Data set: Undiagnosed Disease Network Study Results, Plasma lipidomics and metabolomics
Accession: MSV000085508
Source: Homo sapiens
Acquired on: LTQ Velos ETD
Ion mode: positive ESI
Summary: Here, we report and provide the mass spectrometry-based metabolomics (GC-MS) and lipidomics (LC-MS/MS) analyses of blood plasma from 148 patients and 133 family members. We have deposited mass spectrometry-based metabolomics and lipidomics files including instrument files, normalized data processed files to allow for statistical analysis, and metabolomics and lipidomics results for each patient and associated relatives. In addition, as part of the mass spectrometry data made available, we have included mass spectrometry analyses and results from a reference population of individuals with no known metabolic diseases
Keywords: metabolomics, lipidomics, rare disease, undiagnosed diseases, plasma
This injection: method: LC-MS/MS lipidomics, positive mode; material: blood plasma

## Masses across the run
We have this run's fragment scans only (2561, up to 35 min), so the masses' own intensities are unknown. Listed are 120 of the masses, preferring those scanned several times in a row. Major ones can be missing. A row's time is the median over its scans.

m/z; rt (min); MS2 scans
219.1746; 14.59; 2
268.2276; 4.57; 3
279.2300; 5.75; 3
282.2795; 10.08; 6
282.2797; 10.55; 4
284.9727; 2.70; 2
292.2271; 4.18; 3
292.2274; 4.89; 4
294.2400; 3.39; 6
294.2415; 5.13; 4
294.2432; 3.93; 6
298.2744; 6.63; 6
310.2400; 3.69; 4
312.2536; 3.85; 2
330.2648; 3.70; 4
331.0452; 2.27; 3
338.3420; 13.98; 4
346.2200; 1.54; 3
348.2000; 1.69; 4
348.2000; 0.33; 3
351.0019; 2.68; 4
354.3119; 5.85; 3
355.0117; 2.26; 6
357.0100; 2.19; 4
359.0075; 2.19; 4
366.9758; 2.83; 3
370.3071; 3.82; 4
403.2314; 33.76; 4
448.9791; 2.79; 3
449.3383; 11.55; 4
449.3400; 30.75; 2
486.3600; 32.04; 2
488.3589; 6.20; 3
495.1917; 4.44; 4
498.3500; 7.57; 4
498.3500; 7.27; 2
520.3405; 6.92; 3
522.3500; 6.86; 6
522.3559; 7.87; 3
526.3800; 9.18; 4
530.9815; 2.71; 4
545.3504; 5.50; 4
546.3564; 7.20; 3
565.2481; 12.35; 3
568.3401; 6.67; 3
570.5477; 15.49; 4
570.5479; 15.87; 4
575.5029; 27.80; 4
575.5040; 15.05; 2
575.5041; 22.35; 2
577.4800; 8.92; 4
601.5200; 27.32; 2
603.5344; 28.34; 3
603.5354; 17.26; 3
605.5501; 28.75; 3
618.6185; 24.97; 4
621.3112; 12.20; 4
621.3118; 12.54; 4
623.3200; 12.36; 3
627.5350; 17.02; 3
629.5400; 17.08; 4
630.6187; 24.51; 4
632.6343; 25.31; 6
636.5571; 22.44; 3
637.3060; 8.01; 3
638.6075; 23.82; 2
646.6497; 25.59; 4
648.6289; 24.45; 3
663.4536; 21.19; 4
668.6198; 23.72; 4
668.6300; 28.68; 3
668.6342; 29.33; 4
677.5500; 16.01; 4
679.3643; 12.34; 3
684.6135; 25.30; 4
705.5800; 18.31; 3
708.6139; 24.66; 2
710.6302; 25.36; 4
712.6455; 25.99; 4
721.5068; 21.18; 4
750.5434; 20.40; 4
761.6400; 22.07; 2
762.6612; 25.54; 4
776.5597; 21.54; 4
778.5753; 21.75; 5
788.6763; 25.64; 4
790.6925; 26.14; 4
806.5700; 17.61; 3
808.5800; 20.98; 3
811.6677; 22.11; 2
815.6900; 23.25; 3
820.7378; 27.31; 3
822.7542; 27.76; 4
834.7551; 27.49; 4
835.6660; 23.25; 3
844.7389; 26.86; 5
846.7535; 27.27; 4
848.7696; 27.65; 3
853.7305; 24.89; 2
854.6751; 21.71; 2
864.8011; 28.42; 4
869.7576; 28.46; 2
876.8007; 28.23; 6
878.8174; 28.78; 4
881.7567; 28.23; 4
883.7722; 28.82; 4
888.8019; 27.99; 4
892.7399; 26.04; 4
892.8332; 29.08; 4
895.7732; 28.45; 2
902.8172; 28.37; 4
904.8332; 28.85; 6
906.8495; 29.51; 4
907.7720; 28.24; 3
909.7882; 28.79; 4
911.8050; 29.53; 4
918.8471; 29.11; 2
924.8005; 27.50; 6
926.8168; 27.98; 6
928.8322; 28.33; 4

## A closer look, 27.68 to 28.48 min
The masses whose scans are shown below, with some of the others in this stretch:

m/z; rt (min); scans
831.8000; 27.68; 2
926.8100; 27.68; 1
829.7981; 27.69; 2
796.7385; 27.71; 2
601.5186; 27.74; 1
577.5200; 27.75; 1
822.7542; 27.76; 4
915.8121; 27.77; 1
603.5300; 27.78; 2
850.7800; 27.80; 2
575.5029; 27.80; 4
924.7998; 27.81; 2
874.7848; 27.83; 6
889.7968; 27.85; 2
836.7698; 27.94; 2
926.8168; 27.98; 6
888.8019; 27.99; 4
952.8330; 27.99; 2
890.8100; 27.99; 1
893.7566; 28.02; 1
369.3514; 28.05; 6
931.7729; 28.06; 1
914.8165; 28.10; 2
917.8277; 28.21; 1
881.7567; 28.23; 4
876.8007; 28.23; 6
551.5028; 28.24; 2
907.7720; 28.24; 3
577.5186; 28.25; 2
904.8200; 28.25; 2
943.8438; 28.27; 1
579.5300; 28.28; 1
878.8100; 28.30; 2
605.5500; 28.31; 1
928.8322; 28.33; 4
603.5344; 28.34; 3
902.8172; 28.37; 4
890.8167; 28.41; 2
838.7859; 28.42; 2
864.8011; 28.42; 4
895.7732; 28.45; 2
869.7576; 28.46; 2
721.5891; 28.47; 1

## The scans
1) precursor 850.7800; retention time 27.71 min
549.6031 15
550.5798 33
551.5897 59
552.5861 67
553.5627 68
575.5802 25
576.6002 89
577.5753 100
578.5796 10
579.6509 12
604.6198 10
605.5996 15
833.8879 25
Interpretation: Ion formula probably C53H102NO6+. What was isolated is the M+2 isotope of that ion.

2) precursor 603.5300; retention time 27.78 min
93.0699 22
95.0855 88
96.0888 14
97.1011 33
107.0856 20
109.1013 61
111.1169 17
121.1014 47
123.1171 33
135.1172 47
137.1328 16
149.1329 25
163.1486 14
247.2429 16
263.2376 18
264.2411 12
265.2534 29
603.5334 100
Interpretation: Tentative formulas, best first: C34H71N2O6+ 0.55. Under C34H71N2O6+: assigned ions: 265.2534 C18H33O+, 263.2376 C18H31O+, 247.2429 C18H31+, 163.1486 C12H19+, 149.1329 C11H17+, 137.1328 C10H17+, 135.1172 C10H15+, 123.1171 C9H15+, 121.1014 C9H13+, 111.1169 C8H15+, 109.1013 C8H13+, 107.0856 C8H11+, 97.1011 C7H13+, 95.0855 C7H11+, 93.0699 C7H9+.

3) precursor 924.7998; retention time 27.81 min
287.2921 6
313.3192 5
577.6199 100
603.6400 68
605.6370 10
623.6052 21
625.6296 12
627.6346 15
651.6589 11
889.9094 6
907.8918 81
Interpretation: Composition C59H106NO6+; not identified further. This scan alone may not settle the call.

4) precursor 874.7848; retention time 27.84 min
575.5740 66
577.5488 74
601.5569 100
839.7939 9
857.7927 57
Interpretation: Ion formula probably C55H104NO6+.

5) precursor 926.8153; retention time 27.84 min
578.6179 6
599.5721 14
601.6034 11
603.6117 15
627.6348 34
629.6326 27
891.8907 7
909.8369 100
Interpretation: Composition C59H108NO6+; not identified further. This scan alone may not settle the call.

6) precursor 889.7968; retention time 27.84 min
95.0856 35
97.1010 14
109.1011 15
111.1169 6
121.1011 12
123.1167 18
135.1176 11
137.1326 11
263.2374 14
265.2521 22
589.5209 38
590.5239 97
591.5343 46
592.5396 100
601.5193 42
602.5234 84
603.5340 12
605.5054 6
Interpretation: Ion formula probably C55H105N2O6+. This ion alone may not settle the call. Confidence 0.89.
Assigned peaks: 95.0856 C7H11+; 97.1010 C7H13+; 109.1011 C8H13+; 111.1169 C8H15+; 121.1011 C9H13+; 123.1167 C9H15+; 135.1176 C10H15+; 137.1326 C10H17+; 263.2374 C18H31O+; 265.2521 C18H33O+; 589.5209 C38H69O4+; 591.5343 C38H71O4+; 601.5193 C39H69O4+; 603.5340 C39H71O4+

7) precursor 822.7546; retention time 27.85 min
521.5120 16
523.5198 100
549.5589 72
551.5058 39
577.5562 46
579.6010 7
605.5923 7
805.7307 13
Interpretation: Ion formula probably C51H100NO6+.

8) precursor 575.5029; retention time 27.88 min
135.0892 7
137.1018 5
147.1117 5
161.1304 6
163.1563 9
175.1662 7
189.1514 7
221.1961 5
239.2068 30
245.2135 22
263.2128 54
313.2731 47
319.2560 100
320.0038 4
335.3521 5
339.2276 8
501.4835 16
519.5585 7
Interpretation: Ion formula probably C37H67O4+. This scan alone may not settle the call.

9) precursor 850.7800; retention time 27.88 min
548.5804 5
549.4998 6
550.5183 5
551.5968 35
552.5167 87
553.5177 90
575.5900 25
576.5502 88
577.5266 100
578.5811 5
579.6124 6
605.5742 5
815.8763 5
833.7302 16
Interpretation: Ion formula probably C53H102NO6+. What was isolated is the M+2 isotope of that ion.

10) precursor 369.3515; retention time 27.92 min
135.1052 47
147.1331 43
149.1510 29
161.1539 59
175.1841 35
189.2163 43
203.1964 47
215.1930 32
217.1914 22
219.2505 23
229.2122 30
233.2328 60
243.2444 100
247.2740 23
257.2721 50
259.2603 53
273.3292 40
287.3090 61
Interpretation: Ion formula probably C27H45+. This scan alone may not settle the call. Much of the strong signal is not assigned to this ion.

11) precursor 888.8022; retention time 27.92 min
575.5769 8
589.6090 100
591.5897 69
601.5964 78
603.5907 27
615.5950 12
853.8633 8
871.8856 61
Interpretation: Composition C56H106NO6+; not identified further. This scan alone may not settle the call.

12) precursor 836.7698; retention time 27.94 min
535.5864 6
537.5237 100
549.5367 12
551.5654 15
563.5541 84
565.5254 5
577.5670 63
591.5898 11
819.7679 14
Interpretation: Ion formula probably C52H102NO6+.

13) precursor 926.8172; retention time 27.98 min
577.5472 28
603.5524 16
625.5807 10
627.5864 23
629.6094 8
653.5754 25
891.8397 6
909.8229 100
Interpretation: Ion formula probably C59H108NO6+. This scan alone may not settle the call.

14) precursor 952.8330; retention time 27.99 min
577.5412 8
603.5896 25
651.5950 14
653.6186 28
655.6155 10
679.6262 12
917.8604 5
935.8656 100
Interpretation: Ion formula probably C61H110NO6+. This scan alone may not settle the call. Much of the strong signal is not assigned to this ion.

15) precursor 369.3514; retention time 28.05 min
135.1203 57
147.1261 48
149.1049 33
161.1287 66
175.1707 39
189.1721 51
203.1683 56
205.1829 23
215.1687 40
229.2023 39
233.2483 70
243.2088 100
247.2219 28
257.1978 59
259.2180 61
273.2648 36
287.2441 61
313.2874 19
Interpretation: Fragments with one fitting formula: 161.1287 C7H17N2O2+.

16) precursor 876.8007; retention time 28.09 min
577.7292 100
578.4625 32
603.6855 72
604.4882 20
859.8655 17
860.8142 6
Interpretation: Composition C55H106NO6+; not identified further. This scan alone may not settle the call.

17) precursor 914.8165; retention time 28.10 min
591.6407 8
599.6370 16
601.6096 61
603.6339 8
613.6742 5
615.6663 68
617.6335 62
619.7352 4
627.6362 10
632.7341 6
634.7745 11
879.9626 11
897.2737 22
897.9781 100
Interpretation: Ion formula probably C58H108NO6+.

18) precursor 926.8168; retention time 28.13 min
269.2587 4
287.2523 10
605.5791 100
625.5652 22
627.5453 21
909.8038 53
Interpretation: Ion formula probably C59H108NO6+. This scan alone may not settle the call.

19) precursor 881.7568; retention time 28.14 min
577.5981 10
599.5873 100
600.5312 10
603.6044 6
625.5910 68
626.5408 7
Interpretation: Composition C55H102NaO6+; not identified further. This scan alone may not settle the call.

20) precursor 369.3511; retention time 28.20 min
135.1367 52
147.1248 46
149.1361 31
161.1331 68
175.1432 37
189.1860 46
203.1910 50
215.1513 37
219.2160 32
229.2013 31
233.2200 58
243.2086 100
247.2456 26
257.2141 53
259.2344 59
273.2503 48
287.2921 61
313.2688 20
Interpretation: Fragments with one fitting formula: 161.1331 C12H17+, 147.1248 C5H15N4O+.

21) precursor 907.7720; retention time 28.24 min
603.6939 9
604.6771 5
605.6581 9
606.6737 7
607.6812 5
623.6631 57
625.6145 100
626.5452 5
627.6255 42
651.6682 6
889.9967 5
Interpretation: Ion C57H104NaO6+, likely [M+Na]+ of C57H104O6; structure open. Confidence 0.91. Class: Glycerolipids. This scan alone may not settle the call.
Assigned peaks: 605.6581 C42H85O+; 625.6145 C40H81O4+; 651.6682 C43H87O3+

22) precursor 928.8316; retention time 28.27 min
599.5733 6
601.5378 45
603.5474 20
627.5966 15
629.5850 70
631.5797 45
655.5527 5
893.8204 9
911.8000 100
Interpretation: Ion formula probably C59H110NO6+. This scan alone may not settle the call.

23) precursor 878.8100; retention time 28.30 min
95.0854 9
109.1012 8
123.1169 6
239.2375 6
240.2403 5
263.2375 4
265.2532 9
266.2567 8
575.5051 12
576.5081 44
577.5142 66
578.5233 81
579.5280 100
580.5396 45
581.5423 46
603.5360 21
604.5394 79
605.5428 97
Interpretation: Ion formula probably C55H106NO6+. What was isolated is the M+2 isotope of that ion.

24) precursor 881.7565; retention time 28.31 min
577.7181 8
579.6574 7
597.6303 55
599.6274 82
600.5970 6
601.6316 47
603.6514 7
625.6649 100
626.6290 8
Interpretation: Ion C55H102NaO6+, likely [M+Na]+ of C55H102O6; structure open. This scan alone may not settle the call. Confidence 0.90.

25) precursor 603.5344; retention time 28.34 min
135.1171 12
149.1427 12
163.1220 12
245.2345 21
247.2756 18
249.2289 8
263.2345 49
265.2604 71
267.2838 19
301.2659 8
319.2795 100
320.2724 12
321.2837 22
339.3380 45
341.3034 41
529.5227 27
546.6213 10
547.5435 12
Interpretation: Ion formula probably C39H71O4+.

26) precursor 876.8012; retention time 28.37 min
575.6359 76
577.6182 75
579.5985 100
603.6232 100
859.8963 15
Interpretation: Elutes with scan 24, and together they fit one molecule, C55H102O6, as [M+Na]+ there and [M+NH4]+ here. That would make the ion C55H106NO6+.

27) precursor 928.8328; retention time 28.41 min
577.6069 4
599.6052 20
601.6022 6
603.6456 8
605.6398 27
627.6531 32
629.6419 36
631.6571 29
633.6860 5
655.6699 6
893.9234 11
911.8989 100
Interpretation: Ion formula probably C59H110NO6+.

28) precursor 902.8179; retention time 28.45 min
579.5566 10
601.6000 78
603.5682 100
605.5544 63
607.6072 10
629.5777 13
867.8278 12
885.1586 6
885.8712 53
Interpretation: Composition C57H108NO6+; not identified further.

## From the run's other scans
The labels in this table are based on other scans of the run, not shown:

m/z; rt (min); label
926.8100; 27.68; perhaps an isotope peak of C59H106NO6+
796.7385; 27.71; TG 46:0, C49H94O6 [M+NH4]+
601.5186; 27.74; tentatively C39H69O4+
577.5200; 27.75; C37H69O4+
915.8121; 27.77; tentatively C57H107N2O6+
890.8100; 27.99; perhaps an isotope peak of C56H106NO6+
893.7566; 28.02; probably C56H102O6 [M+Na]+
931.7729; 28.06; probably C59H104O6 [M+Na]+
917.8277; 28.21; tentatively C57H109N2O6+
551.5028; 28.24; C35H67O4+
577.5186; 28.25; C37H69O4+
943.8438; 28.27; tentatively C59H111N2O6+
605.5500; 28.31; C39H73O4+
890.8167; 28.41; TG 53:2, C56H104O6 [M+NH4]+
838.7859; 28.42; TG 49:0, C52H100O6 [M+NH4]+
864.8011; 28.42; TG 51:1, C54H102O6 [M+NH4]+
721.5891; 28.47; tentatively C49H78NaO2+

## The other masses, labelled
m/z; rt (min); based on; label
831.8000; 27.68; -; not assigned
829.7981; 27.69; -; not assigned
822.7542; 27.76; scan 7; tentatively C51H100NO6+
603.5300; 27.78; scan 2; not assigned
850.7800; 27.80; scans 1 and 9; perhaps an isotope peak of C53H102NO6+
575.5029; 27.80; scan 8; tentatively C37H67O4+
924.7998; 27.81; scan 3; probably C59H106NO6+
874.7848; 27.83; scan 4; tentatively C55H104NO6+
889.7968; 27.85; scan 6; tentatively C55H105N2O6+
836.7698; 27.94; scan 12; tentatively C52H102NO6+
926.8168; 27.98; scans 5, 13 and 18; probably C59H108NO6+
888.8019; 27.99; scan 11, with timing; probably [M+NH4]+ of the molecule that gives 893.7566 (C56H102O6)
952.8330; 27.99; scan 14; tentatively C61H110NO6+ (the spectrum may be mixed)
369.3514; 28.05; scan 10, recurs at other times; tentatively C27H45+ (the spectrum may be mixed) (perhaps background, or a peak's tail)
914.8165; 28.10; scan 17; tentatively C58H108NO6+
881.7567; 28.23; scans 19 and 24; probably C55H102O6 [M+Na]+
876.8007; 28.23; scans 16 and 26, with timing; probably [M+NH4]+ of the molecule that gives 881.7567 (C55H102O6)
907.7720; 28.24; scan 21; probably C57H104O6 [M+Na]+
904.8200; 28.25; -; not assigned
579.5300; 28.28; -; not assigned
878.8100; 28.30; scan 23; perhaps an isotope peak of C55H106NO6+
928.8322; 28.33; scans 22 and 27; tentatively C59H110NO6+
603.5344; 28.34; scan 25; tentatively C39H71O4+
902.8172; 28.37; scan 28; probably C57H108NO6+
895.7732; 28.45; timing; probably [M+Na]+ of the molecule that gives 890.8167 (TG 53:2)
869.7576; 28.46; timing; probably [M+Na]+ of the molecule that gives 864.8011 (TG 51:1)

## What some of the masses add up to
- At 28.02 min, 2 masses probably come from one molecule, C56H102O6: 893.7566 [M+Na]+ and 888.8019 [M+NH4]+.
- At 28.23 min, 2 masses probably come from one molecule, C55H102O6: 881.7567 [M+Na]+ and 876.8007 [M+NH4]+.
- At 28.41 min, 2 masses probably come from one molecule, TG 53:2 (C56H104O6): 890.8167 [M+NH4]+ and 895.7732 [M+Na]+.
- At 28.42 min, 2 masses probably come from one molecule, TG 51:1 (C54H102O6): 864.8011 [M+NH4]+ and 869.7576 [M+Na]+.